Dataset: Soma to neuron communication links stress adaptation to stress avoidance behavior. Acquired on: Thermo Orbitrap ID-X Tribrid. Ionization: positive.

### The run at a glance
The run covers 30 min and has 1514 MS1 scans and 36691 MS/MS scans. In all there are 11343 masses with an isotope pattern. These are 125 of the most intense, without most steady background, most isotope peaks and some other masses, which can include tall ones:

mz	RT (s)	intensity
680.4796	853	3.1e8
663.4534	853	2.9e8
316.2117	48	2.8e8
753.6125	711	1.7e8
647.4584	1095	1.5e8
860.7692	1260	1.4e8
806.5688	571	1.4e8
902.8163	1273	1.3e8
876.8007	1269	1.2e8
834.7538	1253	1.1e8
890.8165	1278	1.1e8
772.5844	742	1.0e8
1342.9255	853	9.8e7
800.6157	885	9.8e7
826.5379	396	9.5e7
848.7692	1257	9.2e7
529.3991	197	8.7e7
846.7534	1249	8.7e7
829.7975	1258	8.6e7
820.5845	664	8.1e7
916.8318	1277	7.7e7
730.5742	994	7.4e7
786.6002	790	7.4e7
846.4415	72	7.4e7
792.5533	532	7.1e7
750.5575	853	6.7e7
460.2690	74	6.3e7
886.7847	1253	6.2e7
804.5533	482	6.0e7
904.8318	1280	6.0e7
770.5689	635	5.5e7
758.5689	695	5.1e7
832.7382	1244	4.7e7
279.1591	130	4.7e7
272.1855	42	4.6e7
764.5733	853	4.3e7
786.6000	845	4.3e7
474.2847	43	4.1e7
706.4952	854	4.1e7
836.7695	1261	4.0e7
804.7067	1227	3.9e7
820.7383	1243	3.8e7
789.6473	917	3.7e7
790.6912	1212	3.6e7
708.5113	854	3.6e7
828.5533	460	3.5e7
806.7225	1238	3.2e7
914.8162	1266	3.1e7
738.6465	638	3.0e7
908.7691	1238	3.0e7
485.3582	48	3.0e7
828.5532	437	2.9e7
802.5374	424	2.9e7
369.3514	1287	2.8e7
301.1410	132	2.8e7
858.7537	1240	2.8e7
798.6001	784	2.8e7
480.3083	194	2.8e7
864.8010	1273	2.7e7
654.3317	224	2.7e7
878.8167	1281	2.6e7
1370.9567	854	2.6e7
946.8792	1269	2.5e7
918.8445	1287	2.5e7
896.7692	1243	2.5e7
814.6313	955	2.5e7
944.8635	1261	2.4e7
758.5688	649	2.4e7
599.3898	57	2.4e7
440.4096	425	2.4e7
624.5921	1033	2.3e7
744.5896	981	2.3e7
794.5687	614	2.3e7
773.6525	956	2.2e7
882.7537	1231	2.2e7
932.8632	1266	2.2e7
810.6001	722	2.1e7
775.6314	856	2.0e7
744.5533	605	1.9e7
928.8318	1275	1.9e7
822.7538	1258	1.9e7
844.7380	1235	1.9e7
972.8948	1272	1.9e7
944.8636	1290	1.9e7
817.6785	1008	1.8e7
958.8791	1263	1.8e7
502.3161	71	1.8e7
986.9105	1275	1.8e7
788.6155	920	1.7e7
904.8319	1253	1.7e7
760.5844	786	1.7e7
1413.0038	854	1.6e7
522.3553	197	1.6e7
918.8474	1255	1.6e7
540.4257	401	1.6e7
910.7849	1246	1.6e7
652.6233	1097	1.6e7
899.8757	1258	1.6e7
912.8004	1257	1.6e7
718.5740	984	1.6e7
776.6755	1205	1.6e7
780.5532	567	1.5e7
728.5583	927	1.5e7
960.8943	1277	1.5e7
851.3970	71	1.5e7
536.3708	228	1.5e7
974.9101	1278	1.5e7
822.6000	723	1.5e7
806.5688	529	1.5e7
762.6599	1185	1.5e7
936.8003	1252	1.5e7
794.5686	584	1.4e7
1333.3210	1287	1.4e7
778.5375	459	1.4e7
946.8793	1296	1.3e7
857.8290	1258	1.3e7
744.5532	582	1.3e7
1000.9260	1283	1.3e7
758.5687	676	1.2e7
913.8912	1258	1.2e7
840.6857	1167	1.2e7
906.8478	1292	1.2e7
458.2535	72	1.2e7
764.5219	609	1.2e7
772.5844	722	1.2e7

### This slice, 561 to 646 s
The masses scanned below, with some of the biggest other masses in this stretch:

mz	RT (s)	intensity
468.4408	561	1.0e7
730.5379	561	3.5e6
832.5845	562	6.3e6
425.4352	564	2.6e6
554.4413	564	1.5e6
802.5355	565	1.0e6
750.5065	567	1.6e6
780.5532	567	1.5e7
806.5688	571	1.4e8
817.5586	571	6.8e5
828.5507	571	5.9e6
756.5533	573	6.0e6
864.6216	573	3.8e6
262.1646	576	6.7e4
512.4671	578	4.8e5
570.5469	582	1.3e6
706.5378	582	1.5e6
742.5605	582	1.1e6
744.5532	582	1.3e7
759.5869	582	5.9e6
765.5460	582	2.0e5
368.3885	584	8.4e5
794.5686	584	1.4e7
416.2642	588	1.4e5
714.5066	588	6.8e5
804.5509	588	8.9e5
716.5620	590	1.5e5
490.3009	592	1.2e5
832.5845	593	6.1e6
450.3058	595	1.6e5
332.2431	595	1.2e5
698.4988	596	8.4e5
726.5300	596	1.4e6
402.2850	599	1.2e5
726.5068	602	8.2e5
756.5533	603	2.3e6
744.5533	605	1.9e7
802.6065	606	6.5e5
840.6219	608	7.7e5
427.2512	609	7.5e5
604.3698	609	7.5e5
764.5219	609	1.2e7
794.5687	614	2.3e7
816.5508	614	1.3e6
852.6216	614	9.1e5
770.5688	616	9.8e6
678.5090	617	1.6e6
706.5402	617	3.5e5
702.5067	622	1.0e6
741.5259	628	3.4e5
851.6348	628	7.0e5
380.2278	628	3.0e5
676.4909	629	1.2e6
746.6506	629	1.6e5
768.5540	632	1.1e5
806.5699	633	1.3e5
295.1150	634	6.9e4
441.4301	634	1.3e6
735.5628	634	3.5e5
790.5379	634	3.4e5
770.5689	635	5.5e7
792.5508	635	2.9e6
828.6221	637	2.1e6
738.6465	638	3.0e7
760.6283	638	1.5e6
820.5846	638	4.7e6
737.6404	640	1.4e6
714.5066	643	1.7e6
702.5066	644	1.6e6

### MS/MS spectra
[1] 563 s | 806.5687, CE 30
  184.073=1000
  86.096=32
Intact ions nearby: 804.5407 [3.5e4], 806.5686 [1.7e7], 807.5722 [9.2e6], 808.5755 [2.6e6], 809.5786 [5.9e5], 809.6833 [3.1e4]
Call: [M+H]+ of PC 38:6, C46H80NO8P.
Peaks:
  184.073 C5H15NO4P+

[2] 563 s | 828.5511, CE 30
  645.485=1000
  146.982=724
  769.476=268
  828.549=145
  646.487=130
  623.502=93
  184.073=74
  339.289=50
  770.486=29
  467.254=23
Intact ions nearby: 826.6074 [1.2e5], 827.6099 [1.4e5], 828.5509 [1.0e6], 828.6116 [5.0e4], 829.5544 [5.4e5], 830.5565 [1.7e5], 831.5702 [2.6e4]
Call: Appears at about the same time as scan 1, and the two masses fit one molecule, C46H80NO8P, as [M+H]+ there and [M+Na]+ here. So this ion is probably C46H80NNaO8P+.
Peaks:
  828.549 precursor
  769.476 C43H71NaO8P+ loss of C3H9N
  623.502 C41H67O4+
  339.289 C21H39O3+
  146.982 C2H5NaO4P+

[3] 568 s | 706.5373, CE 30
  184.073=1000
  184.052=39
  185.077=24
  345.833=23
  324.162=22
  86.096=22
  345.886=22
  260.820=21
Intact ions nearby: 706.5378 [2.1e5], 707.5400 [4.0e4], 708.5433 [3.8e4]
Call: PC 30:0, C38H76NO8P, [M+H]+; phosphatidylcholine by its class-specific fragments. Sum composition; the individual chains are not resolved.
Peaks:
  184.073 C5H15NO4P+

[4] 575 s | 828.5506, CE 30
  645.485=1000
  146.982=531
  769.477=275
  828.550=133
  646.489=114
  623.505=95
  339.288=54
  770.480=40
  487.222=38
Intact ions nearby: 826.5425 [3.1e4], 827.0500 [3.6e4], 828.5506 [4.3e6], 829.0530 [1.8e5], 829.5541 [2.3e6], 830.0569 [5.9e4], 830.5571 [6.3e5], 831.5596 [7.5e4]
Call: This mass peaks at the same time as that of scan 1, and together they fit one molecule, C46H80NO8P, as [M+H]+ there and [M+Na]+ here. So this ion is probably C46H80NNaO8P+.
Peaks:
  828.550 precursor
  769.477 C43H71NaO8P+ loss of C3H9N
  339.288 C21H39O3+
  146.982 C2H5NaO4P+

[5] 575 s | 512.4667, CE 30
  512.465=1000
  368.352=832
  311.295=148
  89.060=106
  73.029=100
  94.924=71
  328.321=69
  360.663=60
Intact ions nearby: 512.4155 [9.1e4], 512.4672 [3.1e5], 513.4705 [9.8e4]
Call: Ion formula probably C31H62NO4+.
Peaks:
  512.465 precursor
  368.352 C23H46NO2+
  328.321 C20H42NO2+
  311.295 C20H39O2+
  73.029 C3H5O2+

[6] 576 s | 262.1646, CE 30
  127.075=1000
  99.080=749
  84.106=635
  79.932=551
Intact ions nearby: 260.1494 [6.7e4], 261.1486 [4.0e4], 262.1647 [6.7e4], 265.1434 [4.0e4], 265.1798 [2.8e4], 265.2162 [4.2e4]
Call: Ion formula probably C12H24NO5+.
Peaks:
  127.075 C7H11O2+
  99.080 C6H11O+

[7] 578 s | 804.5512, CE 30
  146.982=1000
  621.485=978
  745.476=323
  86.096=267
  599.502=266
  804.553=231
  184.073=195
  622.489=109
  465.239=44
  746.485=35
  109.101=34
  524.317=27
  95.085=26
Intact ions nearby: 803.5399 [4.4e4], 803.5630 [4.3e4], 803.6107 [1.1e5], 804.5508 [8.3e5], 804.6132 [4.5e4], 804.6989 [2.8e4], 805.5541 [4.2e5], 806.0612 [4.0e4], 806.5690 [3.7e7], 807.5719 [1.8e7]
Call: Ion C44H80NNaO8P+, likely [M+Na]+ of C44H80NO8P; structure open.
Peaks:
  804.553 precursor
  745.476 C41H71NaO8P+ loss of C3H9N
  599.502 C39H67O4+
  465.239 C25H38O6P+
  146.982 C2H5NaO4P+
  86.096 C5H12N+

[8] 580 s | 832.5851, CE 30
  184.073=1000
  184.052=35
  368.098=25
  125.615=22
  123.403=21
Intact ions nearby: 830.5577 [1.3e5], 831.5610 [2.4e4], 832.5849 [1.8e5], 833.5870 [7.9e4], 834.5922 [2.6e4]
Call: Ion C48H83NO8P+, likely [M+H]+ of C48H82NO8P; structure open. Likely class: Glycerophospholipids.
Peaks:
  184.073 C5H15NO4P+

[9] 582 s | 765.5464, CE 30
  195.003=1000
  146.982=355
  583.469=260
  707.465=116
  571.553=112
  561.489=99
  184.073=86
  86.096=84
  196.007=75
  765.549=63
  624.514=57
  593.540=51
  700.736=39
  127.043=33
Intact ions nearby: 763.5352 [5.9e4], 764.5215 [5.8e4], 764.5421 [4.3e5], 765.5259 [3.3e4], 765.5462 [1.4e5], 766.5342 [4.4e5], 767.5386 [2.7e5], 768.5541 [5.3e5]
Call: Ion formula probably C40H79NO10P+. The selected precursor is its M+1 isotope peak.

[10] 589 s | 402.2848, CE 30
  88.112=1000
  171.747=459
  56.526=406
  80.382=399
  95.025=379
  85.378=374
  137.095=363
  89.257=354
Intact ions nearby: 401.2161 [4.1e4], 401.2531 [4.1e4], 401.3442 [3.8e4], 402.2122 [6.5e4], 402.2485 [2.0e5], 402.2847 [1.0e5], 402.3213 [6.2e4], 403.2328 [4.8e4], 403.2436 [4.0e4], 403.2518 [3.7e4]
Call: Ion formula probably C21H40NO6+. A better scan would help confirm this. Some main peaks are unassigned, so the spectrum may be mixed. The spectrum may be mixed.

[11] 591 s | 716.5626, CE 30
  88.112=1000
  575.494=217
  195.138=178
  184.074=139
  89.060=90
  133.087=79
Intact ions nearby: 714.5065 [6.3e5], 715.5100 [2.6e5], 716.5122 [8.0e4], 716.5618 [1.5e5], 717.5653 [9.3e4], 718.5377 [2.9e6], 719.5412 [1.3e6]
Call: Small ions: 89.060 C4H9O2+, 88.112 C5H14N+.

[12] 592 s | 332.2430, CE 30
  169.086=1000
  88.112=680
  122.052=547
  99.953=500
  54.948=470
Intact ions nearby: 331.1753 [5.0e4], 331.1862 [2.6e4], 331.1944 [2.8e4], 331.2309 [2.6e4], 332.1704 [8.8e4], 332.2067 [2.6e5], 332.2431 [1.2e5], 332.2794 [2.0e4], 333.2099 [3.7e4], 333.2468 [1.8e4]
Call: Ion formula probably C17H34NO5+. The spectrum may be mixed.
Peaks:
  169.086 C9H13O3+
  88.112 C5H14N+

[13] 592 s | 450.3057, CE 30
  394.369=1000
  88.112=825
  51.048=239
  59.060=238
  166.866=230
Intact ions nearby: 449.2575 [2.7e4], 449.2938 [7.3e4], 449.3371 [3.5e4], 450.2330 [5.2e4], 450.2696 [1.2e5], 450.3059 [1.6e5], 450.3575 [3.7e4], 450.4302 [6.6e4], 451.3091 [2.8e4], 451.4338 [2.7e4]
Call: Small ions: 88.112 C5H14N+, 59.060 C2H7N2+. The spectrum may be mixed.

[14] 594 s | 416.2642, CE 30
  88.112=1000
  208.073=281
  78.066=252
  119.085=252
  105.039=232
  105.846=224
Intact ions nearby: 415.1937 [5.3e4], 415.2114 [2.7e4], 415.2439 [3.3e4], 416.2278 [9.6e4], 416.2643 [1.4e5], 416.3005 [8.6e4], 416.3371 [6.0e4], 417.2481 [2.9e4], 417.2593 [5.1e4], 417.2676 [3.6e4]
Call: Small ions: 119.085 C9H11+, 88.112 C5H14N+. The spectrum may be mixed.

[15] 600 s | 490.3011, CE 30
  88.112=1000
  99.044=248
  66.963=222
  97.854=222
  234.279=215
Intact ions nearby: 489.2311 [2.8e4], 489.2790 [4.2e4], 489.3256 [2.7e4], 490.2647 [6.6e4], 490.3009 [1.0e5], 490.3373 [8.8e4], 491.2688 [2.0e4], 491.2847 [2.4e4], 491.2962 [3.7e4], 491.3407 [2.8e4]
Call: Small ions: 99.044 C5H7O2+, 88.112 C5H14N+. Ranked ion formulas (unconfirmed): C24H44NO9+, score 0.45. The spectrum may be mixed.

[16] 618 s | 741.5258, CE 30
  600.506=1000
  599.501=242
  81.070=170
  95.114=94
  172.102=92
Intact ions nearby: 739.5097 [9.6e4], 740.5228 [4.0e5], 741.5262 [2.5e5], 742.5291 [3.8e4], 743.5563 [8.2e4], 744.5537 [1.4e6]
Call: Ion formula C41H75NO8P+; adduct and structure open. The selected precursor is its M+1 isotope peak.

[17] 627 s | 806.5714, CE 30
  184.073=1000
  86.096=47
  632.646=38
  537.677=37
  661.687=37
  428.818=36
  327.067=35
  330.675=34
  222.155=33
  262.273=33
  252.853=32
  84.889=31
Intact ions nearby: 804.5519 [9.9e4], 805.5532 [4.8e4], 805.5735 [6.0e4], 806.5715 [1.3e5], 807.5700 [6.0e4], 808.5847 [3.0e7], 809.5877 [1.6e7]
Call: Level 3: PC 38:6 | C46H80NO8P | [M+H]+.
Peaks:
  184.073 C5H15NO4P+
  86.096 C5H12N+

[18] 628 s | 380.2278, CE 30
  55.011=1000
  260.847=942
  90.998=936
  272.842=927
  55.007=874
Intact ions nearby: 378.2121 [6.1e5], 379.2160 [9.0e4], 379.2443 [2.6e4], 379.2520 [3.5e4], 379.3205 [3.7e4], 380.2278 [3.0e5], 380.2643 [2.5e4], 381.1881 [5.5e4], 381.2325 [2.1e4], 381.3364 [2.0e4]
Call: Ion formula probably C17H34NO8+. Another ion of the same compound would help confirm this. Some main peaks are unassigned, so the spectrum may be mixed.

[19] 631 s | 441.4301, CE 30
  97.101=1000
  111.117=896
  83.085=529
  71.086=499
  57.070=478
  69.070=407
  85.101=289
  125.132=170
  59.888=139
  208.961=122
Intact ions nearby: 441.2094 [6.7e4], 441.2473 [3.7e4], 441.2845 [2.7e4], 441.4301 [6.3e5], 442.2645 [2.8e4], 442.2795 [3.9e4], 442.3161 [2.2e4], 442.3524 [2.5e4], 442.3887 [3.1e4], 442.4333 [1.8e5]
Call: Ion formula C28H57O3+; adduct and structure open.
Peaks:
  125.132 C9H17+
  111.117 C8H15+
  97.101 C7H13+
  85.101 C6H13+
  83.085 C6H11+
  71.086 C5H11+
  69.070 C5H9+
  57.070 C4H9+

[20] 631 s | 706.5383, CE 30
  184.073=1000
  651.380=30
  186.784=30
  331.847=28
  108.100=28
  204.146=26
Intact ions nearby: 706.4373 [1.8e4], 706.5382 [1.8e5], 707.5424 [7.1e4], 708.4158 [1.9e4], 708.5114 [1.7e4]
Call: phosphatidylcholine; PC 30:0; C38H76NO8P; [M+H]+.
Peaks:
  184.073 C5H15NO4P+

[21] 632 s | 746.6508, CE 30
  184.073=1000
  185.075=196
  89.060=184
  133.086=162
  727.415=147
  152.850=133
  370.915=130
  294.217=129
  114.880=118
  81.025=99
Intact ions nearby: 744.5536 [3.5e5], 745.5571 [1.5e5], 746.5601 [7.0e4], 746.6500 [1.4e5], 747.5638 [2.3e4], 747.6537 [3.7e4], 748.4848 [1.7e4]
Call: Small ions: 133.086 C6H13O3+, 89.060 C4H9O2+.

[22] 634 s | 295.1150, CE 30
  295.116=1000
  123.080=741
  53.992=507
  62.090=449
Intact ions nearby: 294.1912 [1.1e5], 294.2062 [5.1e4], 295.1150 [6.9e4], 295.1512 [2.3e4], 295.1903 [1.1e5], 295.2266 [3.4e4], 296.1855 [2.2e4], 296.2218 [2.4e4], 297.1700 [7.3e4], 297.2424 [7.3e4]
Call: Ion formula C13H20NaO6+; adduct and structure open. Another ion of the same compound would help confirm this. The spectrum may be mixed.

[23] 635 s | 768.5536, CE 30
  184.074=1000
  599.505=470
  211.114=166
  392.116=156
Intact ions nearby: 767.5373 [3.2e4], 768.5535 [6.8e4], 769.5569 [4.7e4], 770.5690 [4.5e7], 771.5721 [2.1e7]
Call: Ion C43H79NO8P+, likely [M+H]+ of C43H78NO8P; structure open. Likely class: Glycerophospholipids.
Peaks:
  599.505 C42H65NO+•
  184.074 C5H15NO4P+

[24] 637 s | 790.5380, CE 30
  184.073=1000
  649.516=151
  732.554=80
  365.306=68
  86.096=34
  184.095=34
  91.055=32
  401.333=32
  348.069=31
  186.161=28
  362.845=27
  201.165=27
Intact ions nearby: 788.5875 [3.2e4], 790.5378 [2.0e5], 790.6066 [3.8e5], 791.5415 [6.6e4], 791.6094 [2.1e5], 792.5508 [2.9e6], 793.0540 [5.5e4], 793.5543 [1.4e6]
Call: Ion formula probably C43H78NNaO8P+. Another ion of the same compound would help confirm this. The spectrum may be mixed.

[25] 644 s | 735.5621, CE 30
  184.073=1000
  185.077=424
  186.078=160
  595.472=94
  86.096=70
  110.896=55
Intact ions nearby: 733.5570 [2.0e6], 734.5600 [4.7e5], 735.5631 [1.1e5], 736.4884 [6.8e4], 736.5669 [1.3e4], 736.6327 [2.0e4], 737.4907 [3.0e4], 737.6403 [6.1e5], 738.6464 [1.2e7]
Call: Ion formula probably C39H80N2O8P+. Another ion of the same compound would help confirm this.
Peaks:
  184.073 C5H15NO4P+
  86.096 C5H12N+

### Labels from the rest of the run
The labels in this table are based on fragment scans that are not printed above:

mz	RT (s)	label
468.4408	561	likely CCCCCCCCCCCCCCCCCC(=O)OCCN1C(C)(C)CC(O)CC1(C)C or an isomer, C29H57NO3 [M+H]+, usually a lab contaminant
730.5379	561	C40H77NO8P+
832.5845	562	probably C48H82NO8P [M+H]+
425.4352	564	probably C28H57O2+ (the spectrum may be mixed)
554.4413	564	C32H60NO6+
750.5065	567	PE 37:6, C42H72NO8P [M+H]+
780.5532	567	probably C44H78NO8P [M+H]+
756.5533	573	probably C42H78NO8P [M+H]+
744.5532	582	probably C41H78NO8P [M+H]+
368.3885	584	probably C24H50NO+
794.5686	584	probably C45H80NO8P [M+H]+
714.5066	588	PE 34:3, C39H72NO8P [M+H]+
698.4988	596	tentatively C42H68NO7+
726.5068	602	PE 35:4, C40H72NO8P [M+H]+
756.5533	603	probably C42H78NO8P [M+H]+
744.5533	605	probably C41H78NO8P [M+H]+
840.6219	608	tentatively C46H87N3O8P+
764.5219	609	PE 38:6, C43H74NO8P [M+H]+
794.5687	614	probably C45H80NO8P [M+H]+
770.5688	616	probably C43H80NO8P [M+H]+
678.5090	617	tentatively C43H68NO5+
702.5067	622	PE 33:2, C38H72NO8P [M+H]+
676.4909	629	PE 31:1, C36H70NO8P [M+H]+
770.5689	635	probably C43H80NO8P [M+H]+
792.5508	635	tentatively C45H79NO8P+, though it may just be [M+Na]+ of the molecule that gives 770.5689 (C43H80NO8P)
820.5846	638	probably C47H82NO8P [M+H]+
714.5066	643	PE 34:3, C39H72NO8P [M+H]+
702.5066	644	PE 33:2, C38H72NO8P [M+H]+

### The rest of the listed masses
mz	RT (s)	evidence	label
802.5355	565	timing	probably [M+Na]+ of the molecule that gives 780.5532 (C44H78NO8P)
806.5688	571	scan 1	PC 38:6, C46H80NO8P [M+H]+
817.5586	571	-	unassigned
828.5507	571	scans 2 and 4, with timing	probably [M+Na]+ of the molecule that gives 806.5688 (PC 38:6)
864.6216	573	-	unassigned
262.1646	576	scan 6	tentatively C12H24NO5+
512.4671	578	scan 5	tentatively C31H62NO4+
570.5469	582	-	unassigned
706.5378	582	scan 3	PC 30:0, C38H76NO8P [M+H]+
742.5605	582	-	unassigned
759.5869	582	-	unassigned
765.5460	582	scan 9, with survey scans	probably an isotope peak of 764.5423
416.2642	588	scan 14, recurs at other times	unassigned (perhaps background, or a peak's tail)
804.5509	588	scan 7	probably C44H80NO8P [M+Na]+
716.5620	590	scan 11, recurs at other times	unassigned (perhaps background, or a peak's tail)
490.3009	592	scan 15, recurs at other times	unassigned (perhaps background, or a peak's tail)
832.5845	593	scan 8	probably C48H82NO8P [M+H]+
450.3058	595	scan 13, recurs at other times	unassigned (perhaps background, or a peak's tail)
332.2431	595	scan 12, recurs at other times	tentatively C17H34NO5+ (the spectrum may be mixed) (perhaps background, or a peak's tail)
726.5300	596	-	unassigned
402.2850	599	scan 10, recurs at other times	tentatively C21H40NO6+ (the spectrum may be mixed) (perhaps background, or a peak's tail)
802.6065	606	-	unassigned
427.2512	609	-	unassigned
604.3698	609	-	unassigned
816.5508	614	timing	probably [M+Na]+ of the molecule that gives 794.5687 (C45H80NO8P)
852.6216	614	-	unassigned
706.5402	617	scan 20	PC 30:0, C38H76NO8P [M+H]+
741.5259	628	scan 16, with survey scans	probably an isotope peak of 740.5225
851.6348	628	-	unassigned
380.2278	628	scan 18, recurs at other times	tentatively C17H34NO8+ (the spectrum may be mixed) (perhaps background, or a peak's tail)
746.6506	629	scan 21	unassigned
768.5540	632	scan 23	probably C43H78NO8P [M+H]+
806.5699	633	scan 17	PC 38:6, C46H80NO8P [M+H]+
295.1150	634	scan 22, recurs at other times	probably C13H20NaO6+ (the spectrum may be mixed) (perhaps background, or a peak's tail)
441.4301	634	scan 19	C28H57O3+
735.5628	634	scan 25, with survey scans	probably an isotope peak of 732.5534, and not the ion that its scan alone suggests
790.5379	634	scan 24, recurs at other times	tentatively C43H78NNaO8P+ (the spectrum may be mixed) (perhaps background, or a peak's tail)
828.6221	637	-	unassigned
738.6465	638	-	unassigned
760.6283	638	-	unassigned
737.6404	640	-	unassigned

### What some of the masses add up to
- At 567 s, 2 masses probably come from one molecule, C44H78NO8P: 780.5532 [M+H]+ and 802.5355 [M+Na]+.
- At 571 s, 2 masses probably come from one molecule, PC 38:6 (C46H80NO8P): 806.5688 [M+H]+ and 828.5507 [M+Na]+.
- At 614 s, 2 masses probably come from one molecule, C45H80NO8P: 794.5687 [M+H]+ and 816.5508 [M+Na]+.